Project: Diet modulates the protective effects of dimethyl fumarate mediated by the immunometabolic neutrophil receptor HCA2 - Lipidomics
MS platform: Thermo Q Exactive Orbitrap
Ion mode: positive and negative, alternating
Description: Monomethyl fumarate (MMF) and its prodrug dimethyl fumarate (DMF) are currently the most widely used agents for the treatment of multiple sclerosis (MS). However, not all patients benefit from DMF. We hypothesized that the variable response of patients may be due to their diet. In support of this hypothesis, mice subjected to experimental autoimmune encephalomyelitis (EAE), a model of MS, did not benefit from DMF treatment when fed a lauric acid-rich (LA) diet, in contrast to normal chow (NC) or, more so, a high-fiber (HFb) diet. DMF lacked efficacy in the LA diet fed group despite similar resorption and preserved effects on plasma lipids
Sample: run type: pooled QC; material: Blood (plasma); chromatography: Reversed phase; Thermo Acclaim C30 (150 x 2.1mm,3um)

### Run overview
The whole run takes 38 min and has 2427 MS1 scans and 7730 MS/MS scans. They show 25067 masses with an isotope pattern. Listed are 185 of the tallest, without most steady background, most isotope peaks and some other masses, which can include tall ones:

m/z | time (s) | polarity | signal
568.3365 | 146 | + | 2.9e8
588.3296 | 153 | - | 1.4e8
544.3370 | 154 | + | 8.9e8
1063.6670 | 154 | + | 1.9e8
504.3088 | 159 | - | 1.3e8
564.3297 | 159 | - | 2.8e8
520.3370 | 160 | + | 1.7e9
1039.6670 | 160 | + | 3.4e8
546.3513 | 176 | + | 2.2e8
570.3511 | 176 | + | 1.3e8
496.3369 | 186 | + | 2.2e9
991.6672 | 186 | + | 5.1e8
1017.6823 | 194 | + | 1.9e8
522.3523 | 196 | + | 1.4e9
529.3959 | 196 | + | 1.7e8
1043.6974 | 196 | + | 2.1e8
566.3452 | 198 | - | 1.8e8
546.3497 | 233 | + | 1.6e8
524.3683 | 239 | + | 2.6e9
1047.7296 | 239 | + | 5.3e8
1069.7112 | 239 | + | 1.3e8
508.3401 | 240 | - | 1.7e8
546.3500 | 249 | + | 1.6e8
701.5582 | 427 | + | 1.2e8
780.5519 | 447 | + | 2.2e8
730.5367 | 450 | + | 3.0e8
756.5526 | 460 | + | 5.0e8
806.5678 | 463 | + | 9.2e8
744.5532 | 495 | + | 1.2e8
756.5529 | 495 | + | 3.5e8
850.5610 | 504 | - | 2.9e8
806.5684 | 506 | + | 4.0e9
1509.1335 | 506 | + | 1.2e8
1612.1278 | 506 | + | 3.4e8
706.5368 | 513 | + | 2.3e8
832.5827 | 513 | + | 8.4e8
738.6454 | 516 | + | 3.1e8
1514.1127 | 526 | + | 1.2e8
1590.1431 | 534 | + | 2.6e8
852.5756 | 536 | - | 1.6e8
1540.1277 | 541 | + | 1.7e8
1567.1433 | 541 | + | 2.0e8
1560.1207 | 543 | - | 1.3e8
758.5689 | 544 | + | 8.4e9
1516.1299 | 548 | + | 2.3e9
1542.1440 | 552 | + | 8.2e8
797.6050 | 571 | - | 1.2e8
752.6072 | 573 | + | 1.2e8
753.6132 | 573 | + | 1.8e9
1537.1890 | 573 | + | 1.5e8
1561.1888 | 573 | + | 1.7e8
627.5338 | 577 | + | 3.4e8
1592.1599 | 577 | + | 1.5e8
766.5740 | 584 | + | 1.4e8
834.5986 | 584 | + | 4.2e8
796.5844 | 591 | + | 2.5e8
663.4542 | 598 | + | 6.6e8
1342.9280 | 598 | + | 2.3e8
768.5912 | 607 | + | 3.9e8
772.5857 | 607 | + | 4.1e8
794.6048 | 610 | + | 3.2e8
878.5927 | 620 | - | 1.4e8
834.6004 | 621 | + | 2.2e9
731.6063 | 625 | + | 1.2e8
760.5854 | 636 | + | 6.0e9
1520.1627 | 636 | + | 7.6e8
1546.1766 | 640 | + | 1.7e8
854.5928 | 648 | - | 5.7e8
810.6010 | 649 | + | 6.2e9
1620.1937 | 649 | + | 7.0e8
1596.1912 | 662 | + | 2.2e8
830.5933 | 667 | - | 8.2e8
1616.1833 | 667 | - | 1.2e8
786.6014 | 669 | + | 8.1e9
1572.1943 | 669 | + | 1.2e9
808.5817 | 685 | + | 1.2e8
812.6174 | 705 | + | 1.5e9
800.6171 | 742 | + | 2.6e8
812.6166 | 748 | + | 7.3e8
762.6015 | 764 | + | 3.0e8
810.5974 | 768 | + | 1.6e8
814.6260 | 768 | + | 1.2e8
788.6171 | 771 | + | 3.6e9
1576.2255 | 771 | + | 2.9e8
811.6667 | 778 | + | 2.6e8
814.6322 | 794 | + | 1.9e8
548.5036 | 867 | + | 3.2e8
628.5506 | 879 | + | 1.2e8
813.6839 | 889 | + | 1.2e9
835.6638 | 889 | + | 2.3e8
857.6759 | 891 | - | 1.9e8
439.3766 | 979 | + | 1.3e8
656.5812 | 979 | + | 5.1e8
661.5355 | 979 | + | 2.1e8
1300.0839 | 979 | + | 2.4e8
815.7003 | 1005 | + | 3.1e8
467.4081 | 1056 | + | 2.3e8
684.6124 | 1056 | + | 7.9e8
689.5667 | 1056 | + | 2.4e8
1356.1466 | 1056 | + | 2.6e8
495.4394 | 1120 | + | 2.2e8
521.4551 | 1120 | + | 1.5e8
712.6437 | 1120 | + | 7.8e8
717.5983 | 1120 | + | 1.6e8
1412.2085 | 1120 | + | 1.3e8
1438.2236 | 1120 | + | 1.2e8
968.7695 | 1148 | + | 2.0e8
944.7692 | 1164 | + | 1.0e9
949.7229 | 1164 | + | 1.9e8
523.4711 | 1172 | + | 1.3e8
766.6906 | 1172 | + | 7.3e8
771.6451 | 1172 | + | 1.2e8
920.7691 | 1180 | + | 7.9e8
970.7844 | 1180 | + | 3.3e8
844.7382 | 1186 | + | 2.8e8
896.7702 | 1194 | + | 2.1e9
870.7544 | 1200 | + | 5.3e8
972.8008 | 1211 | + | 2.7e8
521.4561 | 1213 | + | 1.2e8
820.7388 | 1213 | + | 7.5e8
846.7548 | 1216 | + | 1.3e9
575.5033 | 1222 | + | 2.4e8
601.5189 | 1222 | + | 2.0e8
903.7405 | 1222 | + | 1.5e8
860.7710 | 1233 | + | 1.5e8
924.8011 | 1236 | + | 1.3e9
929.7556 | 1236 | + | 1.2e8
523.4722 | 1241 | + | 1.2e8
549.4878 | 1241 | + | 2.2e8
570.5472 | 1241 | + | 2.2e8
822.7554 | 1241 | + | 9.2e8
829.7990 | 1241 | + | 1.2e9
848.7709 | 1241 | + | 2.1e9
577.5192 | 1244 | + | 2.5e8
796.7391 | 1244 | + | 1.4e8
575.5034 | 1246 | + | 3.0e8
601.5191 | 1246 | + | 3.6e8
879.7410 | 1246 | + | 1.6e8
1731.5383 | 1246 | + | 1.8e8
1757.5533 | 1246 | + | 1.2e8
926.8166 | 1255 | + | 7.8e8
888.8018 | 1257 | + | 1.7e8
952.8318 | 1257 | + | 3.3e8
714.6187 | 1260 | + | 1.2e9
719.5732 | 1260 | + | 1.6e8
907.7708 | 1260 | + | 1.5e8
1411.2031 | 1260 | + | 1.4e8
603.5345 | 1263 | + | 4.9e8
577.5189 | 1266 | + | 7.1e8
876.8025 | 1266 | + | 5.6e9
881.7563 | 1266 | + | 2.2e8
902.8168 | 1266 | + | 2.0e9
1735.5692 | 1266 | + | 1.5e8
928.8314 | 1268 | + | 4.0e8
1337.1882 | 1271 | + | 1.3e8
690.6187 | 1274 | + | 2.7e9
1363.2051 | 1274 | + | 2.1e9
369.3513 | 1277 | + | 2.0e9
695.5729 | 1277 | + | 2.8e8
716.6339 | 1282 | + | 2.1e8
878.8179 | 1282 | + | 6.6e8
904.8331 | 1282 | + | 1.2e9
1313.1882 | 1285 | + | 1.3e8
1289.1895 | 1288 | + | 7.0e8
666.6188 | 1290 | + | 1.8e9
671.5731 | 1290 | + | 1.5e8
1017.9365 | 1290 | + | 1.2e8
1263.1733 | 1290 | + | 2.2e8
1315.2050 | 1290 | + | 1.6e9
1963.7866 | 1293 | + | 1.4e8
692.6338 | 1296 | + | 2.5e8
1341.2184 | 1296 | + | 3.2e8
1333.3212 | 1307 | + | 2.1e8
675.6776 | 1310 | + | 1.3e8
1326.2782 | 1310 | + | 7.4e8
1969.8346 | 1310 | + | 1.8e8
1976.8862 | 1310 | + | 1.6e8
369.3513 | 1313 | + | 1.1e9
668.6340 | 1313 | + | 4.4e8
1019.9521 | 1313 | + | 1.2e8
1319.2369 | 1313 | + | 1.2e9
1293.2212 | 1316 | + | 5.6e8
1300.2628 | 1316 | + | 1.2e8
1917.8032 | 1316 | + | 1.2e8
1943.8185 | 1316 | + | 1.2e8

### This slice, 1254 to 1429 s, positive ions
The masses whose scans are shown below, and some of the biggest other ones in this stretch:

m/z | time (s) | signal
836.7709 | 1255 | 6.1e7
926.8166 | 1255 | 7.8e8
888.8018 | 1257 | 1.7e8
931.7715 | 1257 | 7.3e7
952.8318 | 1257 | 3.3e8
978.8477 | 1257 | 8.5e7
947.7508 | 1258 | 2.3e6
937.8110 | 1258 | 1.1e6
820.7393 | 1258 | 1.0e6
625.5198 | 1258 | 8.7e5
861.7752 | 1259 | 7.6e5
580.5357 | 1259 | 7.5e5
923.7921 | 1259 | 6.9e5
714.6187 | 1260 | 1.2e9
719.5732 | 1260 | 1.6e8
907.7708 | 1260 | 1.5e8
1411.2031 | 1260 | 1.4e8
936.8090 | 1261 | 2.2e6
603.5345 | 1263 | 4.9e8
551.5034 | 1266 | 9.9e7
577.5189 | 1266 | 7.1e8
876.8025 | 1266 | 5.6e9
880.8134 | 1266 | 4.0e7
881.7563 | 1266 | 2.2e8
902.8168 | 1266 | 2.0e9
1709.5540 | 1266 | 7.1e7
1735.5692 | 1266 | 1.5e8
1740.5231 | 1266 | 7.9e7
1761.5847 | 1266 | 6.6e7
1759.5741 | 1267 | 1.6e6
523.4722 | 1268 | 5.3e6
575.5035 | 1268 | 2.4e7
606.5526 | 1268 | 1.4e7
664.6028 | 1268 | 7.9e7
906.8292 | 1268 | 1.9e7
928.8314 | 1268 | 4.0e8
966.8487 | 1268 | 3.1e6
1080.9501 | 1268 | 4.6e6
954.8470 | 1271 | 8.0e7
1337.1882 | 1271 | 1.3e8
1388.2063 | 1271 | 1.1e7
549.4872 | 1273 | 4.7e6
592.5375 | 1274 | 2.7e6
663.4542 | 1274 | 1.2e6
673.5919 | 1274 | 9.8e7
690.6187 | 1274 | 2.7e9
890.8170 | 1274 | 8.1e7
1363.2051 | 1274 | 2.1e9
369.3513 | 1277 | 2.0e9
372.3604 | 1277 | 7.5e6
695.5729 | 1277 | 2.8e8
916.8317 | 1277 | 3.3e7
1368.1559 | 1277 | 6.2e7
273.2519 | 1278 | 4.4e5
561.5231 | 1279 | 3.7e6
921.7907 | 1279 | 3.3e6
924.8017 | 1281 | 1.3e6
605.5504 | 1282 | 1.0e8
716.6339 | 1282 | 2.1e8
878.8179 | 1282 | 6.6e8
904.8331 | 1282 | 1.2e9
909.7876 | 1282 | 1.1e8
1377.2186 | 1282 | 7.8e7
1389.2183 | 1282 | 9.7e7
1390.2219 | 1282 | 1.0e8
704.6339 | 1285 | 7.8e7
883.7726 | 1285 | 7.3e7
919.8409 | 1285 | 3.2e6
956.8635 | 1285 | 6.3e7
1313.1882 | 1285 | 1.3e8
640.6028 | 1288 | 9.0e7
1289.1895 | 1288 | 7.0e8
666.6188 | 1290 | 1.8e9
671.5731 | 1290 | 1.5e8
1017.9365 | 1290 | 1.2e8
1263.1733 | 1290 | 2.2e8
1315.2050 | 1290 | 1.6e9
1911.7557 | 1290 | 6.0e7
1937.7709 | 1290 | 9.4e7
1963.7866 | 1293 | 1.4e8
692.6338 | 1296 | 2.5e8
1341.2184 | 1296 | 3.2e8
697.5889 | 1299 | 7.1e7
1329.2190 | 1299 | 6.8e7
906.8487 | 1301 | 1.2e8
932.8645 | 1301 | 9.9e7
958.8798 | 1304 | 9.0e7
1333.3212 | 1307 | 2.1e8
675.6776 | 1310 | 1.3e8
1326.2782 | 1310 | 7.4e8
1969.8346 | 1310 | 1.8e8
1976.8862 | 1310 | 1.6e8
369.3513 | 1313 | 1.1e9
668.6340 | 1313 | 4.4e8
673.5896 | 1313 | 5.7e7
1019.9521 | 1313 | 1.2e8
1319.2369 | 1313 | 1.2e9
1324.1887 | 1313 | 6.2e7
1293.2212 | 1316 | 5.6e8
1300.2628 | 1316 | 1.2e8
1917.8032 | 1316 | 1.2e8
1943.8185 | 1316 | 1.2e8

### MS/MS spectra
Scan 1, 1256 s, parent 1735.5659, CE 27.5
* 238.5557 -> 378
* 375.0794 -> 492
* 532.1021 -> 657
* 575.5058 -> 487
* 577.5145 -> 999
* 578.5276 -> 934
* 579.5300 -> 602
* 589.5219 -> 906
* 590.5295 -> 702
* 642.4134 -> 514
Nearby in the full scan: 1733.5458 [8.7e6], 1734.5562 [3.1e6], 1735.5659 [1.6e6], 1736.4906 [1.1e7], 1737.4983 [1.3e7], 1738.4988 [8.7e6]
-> Ion formula C110H208NO12+; adduct and structure open. This ion alone may not settle the call. Some main peaks are unassigned, so the spectrum may be mixed.

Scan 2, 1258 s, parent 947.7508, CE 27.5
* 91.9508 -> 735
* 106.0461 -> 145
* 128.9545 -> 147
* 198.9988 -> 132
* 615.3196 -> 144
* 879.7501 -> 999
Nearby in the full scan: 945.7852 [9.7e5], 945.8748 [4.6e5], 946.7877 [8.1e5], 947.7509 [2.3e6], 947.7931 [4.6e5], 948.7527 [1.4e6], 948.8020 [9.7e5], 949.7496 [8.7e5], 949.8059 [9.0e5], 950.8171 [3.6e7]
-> Tentative composition C59H104KO6+. This ion alone may not settle the call.

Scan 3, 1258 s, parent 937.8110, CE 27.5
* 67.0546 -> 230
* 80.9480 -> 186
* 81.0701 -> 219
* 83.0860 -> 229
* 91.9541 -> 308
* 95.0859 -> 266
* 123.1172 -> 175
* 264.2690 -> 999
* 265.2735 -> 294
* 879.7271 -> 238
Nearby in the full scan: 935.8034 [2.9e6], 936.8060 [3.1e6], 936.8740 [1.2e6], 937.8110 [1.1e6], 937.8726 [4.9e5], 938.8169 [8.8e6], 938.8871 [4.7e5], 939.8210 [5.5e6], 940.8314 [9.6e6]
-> By mass alone: 123.1172 C9H15+, 95.0859 C7H11+, 83.0860 C6H11+, 81.0701 C6H9+, 67.0546 C5H7+. Formula: undetermined. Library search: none.

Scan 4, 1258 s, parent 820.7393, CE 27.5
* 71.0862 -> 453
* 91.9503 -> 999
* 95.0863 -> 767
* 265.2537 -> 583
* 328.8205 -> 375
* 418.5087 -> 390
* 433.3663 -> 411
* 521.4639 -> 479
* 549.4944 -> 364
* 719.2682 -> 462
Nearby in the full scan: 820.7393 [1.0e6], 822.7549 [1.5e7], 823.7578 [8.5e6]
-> Ion formula C51H98NO6+; adduct and structure open.

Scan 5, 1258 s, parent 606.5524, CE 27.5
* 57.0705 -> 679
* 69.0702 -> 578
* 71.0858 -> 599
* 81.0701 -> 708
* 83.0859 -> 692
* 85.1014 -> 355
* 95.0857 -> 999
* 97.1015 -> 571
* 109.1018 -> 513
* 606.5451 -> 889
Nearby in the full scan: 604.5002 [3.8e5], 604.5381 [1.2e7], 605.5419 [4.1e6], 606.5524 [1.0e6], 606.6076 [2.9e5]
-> By mass alone: 95.0857 C7H11+, 83.0859 C6H11+, 81.0701 C6H9+, 71.0858 C5H11+, 57.0705 C4H9+. Formula: undetermined. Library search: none.

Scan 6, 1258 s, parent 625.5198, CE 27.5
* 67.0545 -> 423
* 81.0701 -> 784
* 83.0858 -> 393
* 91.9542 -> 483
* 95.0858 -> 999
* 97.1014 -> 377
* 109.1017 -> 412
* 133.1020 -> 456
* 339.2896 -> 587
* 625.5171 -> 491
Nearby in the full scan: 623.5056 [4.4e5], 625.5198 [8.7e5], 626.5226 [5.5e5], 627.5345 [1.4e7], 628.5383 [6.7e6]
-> C41H69O4+; most likely C41H70O5 as [M+H-H2O]+. No structure assigned. (p = 0.88) Class: Glycerolipids.

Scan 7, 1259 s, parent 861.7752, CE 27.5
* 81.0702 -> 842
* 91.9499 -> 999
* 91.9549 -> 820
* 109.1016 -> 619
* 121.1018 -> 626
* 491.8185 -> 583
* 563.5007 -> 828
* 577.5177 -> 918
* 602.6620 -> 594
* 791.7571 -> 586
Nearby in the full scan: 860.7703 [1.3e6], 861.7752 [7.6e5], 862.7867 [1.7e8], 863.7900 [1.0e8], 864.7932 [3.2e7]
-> Tentative composition C54H102NO6+. The selected precursor is its M+1 isotope peak. (p = 0.67)

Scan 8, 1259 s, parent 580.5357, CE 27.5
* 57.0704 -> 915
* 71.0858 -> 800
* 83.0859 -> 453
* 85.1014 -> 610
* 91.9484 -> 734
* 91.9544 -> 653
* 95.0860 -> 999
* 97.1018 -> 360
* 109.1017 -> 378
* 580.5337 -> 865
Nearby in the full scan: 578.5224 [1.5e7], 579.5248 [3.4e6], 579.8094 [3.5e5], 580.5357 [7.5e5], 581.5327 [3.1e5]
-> By mass alone: 95.0860 C7H11+, 85.1014 C6H13+, 83.0859 C6H11+, 71.0858 C5H11+, 57.0704 C4H9+. Formula: undetermined. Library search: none.

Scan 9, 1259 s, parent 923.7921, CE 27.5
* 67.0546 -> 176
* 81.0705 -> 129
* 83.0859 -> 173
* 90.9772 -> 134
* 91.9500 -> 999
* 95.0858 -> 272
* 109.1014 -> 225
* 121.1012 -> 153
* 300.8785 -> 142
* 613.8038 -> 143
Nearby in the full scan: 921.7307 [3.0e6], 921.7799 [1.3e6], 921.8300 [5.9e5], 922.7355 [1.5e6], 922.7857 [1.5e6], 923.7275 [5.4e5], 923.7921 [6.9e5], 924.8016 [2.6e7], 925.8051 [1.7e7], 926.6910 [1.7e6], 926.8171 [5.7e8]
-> Tentative composition C59H104NO6+. The selected precursor is its M+1 isotope peak. (p = 0.79)

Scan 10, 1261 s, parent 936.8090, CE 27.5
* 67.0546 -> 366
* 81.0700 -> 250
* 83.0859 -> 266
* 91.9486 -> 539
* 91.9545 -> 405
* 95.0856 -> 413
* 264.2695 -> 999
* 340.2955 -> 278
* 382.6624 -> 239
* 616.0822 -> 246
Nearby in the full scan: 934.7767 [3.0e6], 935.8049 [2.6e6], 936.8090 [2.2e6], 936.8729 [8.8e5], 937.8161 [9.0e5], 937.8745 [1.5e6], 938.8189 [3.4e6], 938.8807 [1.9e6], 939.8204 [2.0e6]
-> By mass alone: 95.0856 C7H11+, 83.0859 C6H11+, 81.0700 C6H9+, 67.0546 C5H7+. Formula: undetermined. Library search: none.

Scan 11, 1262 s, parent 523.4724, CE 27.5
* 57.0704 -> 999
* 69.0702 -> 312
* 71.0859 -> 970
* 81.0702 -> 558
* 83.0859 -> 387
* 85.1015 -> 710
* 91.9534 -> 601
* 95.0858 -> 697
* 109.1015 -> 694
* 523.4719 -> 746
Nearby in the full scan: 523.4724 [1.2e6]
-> C33H63O4+; most likely C33H64O5 as [M+H-H2O]+. No structure assigned. (p = 0.93) Class: Glycerolipids.

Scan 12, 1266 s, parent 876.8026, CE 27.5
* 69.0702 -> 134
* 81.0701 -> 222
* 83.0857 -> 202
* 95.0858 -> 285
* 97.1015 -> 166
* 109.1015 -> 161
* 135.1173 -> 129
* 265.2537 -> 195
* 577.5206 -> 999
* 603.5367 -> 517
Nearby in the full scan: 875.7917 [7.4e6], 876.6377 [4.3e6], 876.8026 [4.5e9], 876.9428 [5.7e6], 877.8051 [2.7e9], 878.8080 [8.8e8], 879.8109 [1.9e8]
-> Lipid: TG 52:2 (C55H102O6, [M+NH4]+).

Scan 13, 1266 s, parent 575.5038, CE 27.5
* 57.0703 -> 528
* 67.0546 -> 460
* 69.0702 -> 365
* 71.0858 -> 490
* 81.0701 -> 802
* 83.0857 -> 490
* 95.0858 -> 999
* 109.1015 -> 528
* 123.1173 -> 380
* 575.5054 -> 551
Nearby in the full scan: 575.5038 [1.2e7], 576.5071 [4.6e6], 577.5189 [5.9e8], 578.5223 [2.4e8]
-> Ion formula C37H67O4+; adduct and structure open. (p = 1.00) Class: Glycerolipids.

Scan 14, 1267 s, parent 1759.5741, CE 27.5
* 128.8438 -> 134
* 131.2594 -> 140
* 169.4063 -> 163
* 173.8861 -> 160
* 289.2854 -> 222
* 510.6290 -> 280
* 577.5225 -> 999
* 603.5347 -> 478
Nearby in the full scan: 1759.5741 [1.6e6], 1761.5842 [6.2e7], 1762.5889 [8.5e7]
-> Ion formula C112H208NO12+; adduct and structure open. This ion alone may not settle the call. Some main peaks are unassigned, so the spectrum may be mixed.

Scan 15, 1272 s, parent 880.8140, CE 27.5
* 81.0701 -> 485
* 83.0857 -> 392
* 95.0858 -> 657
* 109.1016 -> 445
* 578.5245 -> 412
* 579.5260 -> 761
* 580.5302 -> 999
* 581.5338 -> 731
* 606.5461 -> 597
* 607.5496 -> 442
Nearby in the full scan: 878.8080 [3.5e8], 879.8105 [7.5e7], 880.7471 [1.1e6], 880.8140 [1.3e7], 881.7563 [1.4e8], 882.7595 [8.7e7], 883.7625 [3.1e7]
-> By mass alone: 109.1016 C8H13+, 95.0858 C7H11+, 83.0857 C6H11+, 81.0701 C6H9+. Formula: undetermined. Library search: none.

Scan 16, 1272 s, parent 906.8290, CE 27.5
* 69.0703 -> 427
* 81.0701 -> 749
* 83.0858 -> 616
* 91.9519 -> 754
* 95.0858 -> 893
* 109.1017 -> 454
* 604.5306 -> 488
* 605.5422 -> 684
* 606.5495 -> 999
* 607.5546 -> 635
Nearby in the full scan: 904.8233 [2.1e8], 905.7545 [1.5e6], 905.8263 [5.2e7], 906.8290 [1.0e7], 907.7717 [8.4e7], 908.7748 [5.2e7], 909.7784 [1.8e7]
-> By mass alone: 109.1017 C8H13+, 95.0858 C7H11+, 83.0858 C6H11+, 81.0701 C6H9+, 69.0703 C5H9+. Formula: undetermined. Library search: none.

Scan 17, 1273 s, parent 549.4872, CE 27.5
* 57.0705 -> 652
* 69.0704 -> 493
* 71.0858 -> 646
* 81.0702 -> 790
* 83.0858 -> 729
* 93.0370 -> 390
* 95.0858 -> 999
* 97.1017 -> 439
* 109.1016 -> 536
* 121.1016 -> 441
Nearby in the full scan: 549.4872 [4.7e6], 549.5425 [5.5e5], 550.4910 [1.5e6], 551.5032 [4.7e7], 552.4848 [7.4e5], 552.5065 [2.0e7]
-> C35H65O4+; most likely C35H66O5 as [M+H-H2O]+. No structure assigned. (p = 0.95) Class: Glycerolipids.

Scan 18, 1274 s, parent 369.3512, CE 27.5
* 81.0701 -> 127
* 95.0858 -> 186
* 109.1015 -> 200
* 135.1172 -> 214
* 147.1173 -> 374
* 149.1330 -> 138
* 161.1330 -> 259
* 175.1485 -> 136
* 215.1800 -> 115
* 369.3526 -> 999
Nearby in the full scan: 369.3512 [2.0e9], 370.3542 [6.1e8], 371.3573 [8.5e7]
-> Ion formula C27H45+; adduct and structure open. (p = 1.00) Class: Steroids and steroid derivatives.

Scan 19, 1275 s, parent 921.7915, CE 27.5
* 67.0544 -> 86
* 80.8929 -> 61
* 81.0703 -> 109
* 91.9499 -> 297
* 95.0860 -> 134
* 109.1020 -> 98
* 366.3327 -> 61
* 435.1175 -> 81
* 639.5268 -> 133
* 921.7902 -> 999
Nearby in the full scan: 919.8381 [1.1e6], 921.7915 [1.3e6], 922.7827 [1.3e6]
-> Tentative composition C60H105O6+.

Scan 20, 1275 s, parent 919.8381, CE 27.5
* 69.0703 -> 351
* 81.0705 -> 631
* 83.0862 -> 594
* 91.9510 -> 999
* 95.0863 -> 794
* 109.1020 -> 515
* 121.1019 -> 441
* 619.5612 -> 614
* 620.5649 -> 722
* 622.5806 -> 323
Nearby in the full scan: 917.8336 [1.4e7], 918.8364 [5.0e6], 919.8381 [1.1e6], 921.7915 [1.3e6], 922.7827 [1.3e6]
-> By mass alone: 121.1019 C9H13+, 109.1020 C8H13+, 95.0863 C7H11+, 83.0862 C6H11+, 81.0705 C6H9+. Formula: undetermined. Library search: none.

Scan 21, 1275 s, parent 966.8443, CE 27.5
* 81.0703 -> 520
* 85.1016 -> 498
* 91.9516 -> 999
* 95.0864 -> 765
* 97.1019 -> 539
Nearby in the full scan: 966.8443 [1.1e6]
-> Tentative composition C62H112NO6+. (p = 0.81)

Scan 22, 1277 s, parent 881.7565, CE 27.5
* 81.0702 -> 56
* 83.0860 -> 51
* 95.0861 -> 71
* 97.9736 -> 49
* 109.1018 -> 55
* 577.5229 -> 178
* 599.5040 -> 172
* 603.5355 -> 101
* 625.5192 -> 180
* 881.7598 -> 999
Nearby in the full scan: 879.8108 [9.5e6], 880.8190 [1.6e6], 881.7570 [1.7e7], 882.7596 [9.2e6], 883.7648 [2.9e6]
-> Elutes with scan 12, and the two masses fit one molecule, C55H102O6, as [M+NH4]+ there and [M+Na]+ here. That would make the ion C55H102NaO6+.

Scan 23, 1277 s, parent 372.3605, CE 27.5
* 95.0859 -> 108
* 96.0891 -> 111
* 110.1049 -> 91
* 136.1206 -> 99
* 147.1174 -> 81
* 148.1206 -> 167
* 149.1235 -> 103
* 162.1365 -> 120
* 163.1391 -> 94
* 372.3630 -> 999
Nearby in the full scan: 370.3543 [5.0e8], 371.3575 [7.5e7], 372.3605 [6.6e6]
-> By mass alone: 147.1174 C11H15+, 95.0859 C7H11+. Formula: undetermined. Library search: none.

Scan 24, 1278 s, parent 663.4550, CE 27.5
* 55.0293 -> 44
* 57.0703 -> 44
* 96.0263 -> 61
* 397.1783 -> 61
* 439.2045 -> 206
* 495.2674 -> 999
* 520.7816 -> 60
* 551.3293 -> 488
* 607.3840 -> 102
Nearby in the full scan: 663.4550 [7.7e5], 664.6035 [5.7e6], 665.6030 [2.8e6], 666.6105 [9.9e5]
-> Likely Tris(2,4-di-tert-butylphenyl)phosphate, CC(C)(C)c1ccc(OP(=O)(Oc2ccc(C(C)(C)C)cc2C(C)(C)C)Oc2ccc(C(C)(C)C)cc2C(C)(C)C)c(C(C)(C)C)c1 or a close isomer (C42H63O4P, [M+H]+). (p = 0.75). Class: Organic phosphoric acids and derivatives.
Chance of each structure for C42H63O4P [M+H]+: 0.49 Tris(2,4-di-tert-butylphenyl)phosphate, CC(C)(C)c1ccc(OP(=O)(Oc2ccc(C(C)(C)C)cc2C(C)(C)C)Oc2ccc(C(C)(C)C)cc2C(C)(C)C)c(C(C)(C)C)c1; 0.04 tris(3,5-ditert-butylphenyl) phosphate, CC(C)(C)c1cc(OP(=O)(Oc2cc(C(C)(C)C)cc(C(C)(C)C)c2)Oc2cc(C(C)(C)C)cc(C(C)(C)C)c2)cc(C(C)(C)C)c1; 0.47 other

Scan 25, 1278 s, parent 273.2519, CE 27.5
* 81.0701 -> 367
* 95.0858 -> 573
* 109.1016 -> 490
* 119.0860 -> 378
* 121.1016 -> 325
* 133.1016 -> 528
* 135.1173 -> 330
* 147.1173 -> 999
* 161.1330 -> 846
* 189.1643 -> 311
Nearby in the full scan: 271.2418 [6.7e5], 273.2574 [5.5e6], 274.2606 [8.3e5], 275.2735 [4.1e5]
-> Formula: undetermined. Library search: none. The spectrum may be mixed.

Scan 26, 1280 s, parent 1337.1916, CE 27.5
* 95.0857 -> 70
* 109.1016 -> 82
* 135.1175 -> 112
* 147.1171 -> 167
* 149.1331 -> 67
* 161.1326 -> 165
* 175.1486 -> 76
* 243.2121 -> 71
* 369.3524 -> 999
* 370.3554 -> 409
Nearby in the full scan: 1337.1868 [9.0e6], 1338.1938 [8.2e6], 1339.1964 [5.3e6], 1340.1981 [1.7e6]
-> By mass alone: 161.1326 C12H17+, 147.1171 C11H15+, 135.1175 C10H15+, 109.1016 C8H13+, 95.0857 C7H11+. Formula: undetermined. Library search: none.

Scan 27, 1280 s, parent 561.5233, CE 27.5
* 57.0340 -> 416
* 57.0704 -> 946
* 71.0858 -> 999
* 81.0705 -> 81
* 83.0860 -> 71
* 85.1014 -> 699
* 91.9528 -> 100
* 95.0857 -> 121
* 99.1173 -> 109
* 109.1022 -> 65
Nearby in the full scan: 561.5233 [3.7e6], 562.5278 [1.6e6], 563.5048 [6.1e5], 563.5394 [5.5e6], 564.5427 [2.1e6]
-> Tentative composition C37H69O3+. This ion alone may not settle the call. (p = 0.78)

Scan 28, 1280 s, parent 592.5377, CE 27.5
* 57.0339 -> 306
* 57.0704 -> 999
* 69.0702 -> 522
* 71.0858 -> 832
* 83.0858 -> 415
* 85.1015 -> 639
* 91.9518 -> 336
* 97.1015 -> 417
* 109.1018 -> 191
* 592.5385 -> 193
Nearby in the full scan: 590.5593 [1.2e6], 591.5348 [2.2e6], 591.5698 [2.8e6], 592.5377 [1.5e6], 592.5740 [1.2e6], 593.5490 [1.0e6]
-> By mass alone: 97.1015 C7H13+, 85.1015 C6H13+, 71.0858 C5H11+, 69.0702 C5H9+, 57.0704 C4H9+. Formula: undetermined. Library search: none.

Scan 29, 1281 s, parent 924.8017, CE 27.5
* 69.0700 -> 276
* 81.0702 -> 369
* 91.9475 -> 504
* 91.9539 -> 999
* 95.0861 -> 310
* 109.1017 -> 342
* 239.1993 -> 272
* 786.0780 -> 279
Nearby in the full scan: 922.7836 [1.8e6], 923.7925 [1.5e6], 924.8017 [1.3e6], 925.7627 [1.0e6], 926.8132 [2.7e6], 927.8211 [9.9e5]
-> Ion formula C57H107NNaO6+; adduct and structure open. This ion alone may not settle the call.

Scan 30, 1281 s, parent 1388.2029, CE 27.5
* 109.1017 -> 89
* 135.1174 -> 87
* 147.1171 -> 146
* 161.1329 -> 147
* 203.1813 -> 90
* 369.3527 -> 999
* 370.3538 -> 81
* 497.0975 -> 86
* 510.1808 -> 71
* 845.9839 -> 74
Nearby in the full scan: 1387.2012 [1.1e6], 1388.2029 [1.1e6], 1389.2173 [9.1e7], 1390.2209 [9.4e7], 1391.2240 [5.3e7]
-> By mass alone: 161.1329 C12H17+, 147.1171 C11H15+, 135.1174 C10H15+, 109.1017 C8H13+. Formula: undetermined. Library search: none.

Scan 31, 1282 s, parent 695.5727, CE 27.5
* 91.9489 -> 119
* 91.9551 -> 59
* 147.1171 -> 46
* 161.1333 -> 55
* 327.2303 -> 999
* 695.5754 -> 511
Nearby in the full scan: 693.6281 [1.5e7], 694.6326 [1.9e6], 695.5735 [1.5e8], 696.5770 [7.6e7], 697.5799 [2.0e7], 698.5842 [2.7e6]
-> Tentatively the lipid CE 20:4 (C47H76O2, [M+Na]+). (p = 0.60)

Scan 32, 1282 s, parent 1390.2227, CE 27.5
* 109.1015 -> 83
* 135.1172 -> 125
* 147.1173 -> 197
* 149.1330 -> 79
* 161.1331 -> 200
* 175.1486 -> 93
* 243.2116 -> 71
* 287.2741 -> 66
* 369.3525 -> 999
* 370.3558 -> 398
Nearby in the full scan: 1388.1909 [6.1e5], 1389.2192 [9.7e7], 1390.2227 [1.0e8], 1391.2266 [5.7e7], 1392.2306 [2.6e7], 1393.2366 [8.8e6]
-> By mass alone: 161.1331 C12H17+, 149.1330 C11H17+, 147.1173 C11H15+, 135.1172 C10H15+, 109.1015 C8H13+. Formula: undetermined. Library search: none.

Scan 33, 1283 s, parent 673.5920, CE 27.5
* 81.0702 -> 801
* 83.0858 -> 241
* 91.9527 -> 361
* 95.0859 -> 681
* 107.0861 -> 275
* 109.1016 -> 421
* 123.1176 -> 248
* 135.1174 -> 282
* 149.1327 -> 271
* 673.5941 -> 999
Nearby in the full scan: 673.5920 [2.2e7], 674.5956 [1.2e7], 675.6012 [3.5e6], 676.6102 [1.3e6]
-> Elutes with scan 31, and the two masses fit one molecule, C47H76O2, as [M+Na]+ there and [M+H]+ here. Probably CE 20:4, C47H76O2, as [M+H]+. (p = 0.81)

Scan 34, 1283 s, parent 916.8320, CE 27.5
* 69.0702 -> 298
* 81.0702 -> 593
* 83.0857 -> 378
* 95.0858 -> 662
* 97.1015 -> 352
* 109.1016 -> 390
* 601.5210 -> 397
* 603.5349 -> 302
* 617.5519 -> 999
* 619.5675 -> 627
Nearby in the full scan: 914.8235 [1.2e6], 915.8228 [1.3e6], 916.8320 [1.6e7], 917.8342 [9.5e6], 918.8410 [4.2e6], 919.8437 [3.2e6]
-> Level 3: TG 55:3 | C58H106O6 | [M+NH4]+.

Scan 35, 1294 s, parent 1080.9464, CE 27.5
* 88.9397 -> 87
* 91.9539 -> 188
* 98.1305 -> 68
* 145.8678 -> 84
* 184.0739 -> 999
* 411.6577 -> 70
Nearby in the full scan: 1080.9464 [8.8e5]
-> Tentative composition C65H128N2O7P+. The selected precursor is its M+1 isotope peak. (p = 0.64)

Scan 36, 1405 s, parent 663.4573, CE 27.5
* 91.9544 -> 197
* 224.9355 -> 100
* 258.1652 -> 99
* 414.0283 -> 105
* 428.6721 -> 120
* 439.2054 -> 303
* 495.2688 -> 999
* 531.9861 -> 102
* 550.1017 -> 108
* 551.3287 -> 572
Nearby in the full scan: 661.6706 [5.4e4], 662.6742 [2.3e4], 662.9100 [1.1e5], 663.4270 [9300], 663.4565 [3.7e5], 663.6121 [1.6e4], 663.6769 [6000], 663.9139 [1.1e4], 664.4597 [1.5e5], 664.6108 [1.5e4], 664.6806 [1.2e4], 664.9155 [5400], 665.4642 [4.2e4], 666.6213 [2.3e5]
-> [M+H]+ of C42H63O4P; best candidate, uncertain: Tris(2,4-di-tert-butylphenyl)phosphate, CC(C)(C)c1ccc(OP(=O)(Oc2ccc(C(C)(C)C)cc2C(C)(C)C)Oc2ccc(C(C)(C)C)cc2C(C)(C)C)c(C(C)(C)C)c1. This scan alone may not settle the call. (p = 0.64).
Chance of each structure for C42H63O4P [M+H]+: 0.64 Tris(2,4-di-tert-butylphenyl)phosphate, CC(C)(C)c1ccc(OP(=O)(Oc2ccc(C(C)(C)C)cc2C(C)(C)C)Oc2ccc(C(C)(C)C)cc2C(C)(C)C)c(C(C)(C)C)c1; 0.06 tris(3,5-ditert-butylphenyl) phosphate, CC(C)(C)c1cc(OP(=O)(Oc2cc(C(C)(C)C)cc(C(C)(C)C)c2)Oc2cc(C(C)(C)C)cc(C(C)(C)C)c2)cc(C(C)(C)C)c1; 0.30 other

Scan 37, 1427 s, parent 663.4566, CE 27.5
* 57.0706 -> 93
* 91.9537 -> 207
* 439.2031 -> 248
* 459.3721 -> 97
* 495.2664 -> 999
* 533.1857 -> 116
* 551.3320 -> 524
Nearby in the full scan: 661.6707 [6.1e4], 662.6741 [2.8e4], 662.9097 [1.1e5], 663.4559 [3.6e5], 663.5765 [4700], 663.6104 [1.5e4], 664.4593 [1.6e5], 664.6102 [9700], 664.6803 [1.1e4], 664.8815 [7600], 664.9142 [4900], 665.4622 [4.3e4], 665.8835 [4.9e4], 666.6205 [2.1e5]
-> Likely Tris(2,4-di-tert-butylphenyl)phosphate, CC(C)(C)c1ccc(OP(=O)(Oc2ccc(C(C)(C)C)cc2C(C)(C)C)Oc2ccc(C(C)(C)C)cc2C(C)(C)C)c(C(C)(C)C)c1 or a close isomer (C42H63O4P, [M+H]+). (p = 0.72). Class: Organic phosphoric acids and derivatives.
Chance of each structure for C42H63O4P [M+H]+: 0.38 Tris(2,4-di-tert-butylphenyl)phosphate, CC(C)(C)c1ccc(OP(=O)(Oc2ccc(C(C)(C)C)cc2C(C)(C)C)Oc2ccc(C(C)(C)C)cc2C(C)(C)C)c(C(C)(C)C)c1; 0.04 tris(3,5-ditert-butylphenyl) phosphate, CC(C)(C)c1cc(OP(=O)(Oc2cc(C(C)(C)C)cc(C(C)(C)C)c2)Oc2cc(C(C)(C)C)cc(C(C)(C)C)c2)cc(C(C)(C)C)c1; 0.58 other

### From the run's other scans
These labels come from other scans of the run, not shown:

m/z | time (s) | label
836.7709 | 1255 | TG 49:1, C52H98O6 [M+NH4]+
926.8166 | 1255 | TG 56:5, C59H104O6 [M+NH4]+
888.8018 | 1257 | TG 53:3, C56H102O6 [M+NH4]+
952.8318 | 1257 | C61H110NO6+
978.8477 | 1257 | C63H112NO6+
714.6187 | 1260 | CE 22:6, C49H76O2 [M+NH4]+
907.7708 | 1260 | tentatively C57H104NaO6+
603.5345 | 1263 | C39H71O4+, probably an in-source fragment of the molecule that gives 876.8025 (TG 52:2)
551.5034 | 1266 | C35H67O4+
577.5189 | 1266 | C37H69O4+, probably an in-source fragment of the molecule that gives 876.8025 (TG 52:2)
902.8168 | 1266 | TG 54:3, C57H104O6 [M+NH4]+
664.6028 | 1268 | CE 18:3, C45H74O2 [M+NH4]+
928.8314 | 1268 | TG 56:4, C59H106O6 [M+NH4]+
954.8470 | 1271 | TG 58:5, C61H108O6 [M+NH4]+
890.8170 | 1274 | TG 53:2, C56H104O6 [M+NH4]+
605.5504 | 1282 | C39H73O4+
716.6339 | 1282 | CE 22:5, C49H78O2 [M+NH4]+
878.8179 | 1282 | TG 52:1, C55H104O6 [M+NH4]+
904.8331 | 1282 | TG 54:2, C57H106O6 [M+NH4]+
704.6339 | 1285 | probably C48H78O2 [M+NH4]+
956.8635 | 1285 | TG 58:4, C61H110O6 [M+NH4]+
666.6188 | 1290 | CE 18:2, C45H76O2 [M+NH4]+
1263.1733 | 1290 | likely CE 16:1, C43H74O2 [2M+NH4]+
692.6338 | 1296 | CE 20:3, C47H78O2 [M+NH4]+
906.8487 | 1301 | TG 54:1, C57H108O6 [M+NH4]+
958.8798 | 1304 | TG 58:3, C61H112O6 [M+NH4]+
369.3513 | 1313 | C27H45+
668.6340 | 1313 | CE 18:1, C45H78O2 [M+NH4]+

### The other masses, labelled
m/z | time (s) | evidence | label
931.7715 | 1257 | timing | probably [M+Na]+ of the molecule that gives 926.8166 (TG 56:5)
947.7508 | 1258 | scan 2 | tentatively C59H104KO6+
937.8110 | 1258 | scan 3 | unlabelled
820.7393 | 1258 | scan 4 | probably C51H98NO6+
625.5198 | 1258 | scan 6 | probably C41H70O5 [M+H-H2O]+
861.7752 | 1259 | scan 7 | perhaps an isotope peak of C54H102NO6+
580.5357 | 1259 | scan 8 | unlabelled
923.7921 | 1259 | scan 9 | perhaps an isotope peak of C59H104NO6+
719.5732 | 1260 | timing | probably [M+Na]+ of the molecule that gives 714.6187 (CE 22:6)
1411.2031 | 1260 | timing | probably [2M+NH4]+ of the molecule that gives 714.6187 (CE 22:6)
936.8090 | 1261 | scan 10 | unlabelled
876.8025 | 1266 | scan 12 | TG 52:2, C55H102O6 [M+NH4]+
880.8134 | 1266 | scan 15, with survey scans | probably an isotope peak of 876.8025
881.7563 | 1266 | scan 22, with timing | probably [M+Na]+ of the molecule that gives 876.8025 (TG 52:2)
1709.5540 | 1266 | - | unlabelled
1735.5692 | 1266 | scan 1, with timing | probably [2M+NH4]+ of the molecule that gives 876.8025 (TG 52:2)
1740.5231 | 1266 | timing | probably [2M+Na]+ of the molecule that gives 876.8025 (TG 52:2)
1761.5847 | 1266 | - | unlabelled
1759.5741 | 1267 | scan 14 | probably C112H208NO12+ (the spectrum may be mixed)
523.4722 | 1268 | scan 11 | probably C33H64O5 [M+H-H2O]+
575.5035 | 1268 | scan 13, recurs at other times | C37H67O4+ (perhaps background, or a peak's tail)
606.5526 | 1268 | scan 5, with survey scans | probably an isotope peak of 603.5345
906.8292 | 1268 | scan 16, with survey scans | probably an isotope peak of 902.8168
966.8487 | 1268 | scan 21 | tentatively C62H112NO6+
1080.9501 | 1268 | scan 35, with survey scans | probably an isotope peak of 1079.9448
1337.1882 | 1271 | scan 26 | unlabelled
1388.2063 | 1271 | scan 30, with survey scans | probably an isotope peak of 1387.1996
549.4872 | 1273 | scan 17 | probably C35H66O5 [M+H-H2O]+
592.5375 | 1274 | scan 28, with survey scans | probably an isotope peak of 591.5350
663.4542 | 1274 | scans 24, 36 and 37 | likely Tris(2,4-di-tert-butylphenyl)phosphate or an isomer, C42H63O4P [M+H]+, usually a lab contaminant
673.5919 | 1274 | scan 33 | likely CE 20:4, C47H76O2 [M+H]+
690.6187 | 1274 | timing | probably [M+NH4]+ of the molecule that gives 673.5919 (likely CE 20:4)
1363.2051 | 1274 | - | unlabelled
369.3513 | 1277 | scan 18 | C27H45+
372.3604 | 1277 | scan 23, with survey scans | probably an isotope peak of 369.3513
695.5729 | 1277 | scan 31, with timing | probably [M+Na]+ of the molecule that gives 673.5919 (likely CE 20:4)
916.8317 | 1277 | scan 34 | TG 55:3, C58H106O6 [M+NH4]+
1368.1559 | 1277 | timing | probably [2M+Na]+ of the molecule that gives 673.5919 (likely CE 20:4)
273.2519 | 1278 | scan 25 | unlabelled
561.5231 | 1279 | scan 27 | tentatively C37H69O3+
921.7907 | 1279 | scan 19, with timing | tentatively C60H105O6+, though it may just be [M+Na]+ of the molecule that gives 916.8317 (TG 55:3)
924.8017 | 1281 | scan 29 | probably C57H107NNaO6+
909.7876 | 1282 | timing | probably [M+Na]+ of the molecule that gives 904.8331 (TG 54:2)
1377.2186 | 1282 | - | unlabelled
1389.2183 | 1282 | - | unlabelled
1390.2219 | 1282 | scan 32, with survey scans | probably an isotope peak of 1389.2183
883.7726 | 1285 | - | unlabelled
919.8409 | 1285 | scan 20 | unlabelled
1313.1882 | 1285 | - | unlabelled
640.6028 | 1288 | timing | probably [M+NH4]+ of the molecule that gives 1263.1733 (likely CE 16:1)
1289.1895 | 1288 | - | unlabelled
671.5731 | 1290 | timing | probably [M+Na]+ of the molecule that gives 666.6188 (CE 18:2)
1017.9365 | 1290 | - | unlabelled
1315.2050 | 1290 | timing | probably [2M+NH4]+ of the molecule that gives 666.6188 (CE 18:2)
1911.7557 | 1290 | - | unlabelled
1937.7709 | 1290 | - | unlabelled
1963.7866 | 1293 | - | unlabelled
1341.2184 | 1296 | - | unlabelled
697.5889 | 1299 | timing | probably [M+Na]+ of the molecule that gives 692.6338 (CE 20:3)
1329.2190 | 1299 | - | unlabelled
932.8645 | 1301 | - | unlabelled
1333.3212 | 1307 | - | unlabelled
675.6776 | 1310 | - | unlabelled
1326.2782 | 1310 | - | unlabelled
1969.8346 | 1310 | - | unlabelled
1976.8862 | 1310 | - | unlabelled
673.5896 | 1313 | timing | probably [M+Na]+ of the molecule that gives 668.6340 (CE 18:1)
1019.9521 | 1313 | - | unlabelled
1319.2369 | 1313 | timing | probably [2M+NH4]+ of the molecule that gives 668.6340 (CE 18:1)
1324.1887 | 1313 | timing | probably [2M+Na]+ of the molecule that gives 668.6340 (CE 18:1)
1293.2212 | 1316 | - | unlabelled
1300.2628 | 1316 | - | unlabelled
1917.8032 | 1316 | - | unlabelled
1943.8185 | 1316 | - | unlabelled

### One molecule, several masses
- At 1255 s, 2 masses probably come from one molecule, TG 56:5 (C59H104O6): 926.8166 [M+NH4]+ and 931.7715 [M+Na]+.
- At 1260 s, 3 masses probably come from one molecule, CE 22:6 (C49H76O2): 714.6187 [M+NH4]+, 719.5732 [M+Na]+ and 1411.2031 [2M+NH4]+.
- At 1266 s, 6 masses probably come from one molecule, TG 52:2 (C55H102O6): 876.8025 [M+NH4]+, 881.7563 [M+Na]+, 1740.5231 [2M+Na]+, 1735.5692 [2M+NH4]+, 577.5189 fragment and 603.5345 fragment.
- At 1274 s, 4 masses probably come from one molecule, likely CE 20:4 (C47H76O2): 673.5919 [M+H]+, 695.5729 [M+Na]+, 690.6187 [M+NH4]+ and 1368.1559 [2M+Na]+.
- At 1282 s, 2 masses probably come from one molecule, TG 54:2 (C57H106O6): 904.8331 [M+NH4]+ and 909.7876 [M+Na]+.
- At 1290 s, 3 masses probably come from one molecule, CE 18:2 (C45H76O2): 666.6188 [M+NH4]+, 671.5731 [M+Na]+ and 1315.2050 [2M+NH4]+.
- At 1290 s, 2 masses probably come from one molecule, likely CE 16:1 (C43H74O2): 1263.1733 [2M+NH4]+ and 640.6028 [M+NH4]+.
- At 1296 s, 2 masses probably come from one molecule, CE 20:3 (C47H78O2): 692.6338 [M+NH4]+ and 697.5889 [M+Na]+.
- At 1313 s, 4 masses probably come from one molecule, CE 18:1 (C45H78O2): 668.6340 [M+NH4]+, 673.5896 [M+Na]+, 1324.1887 [2M+Na]+ and 1319.2369 [2M+NH4]+.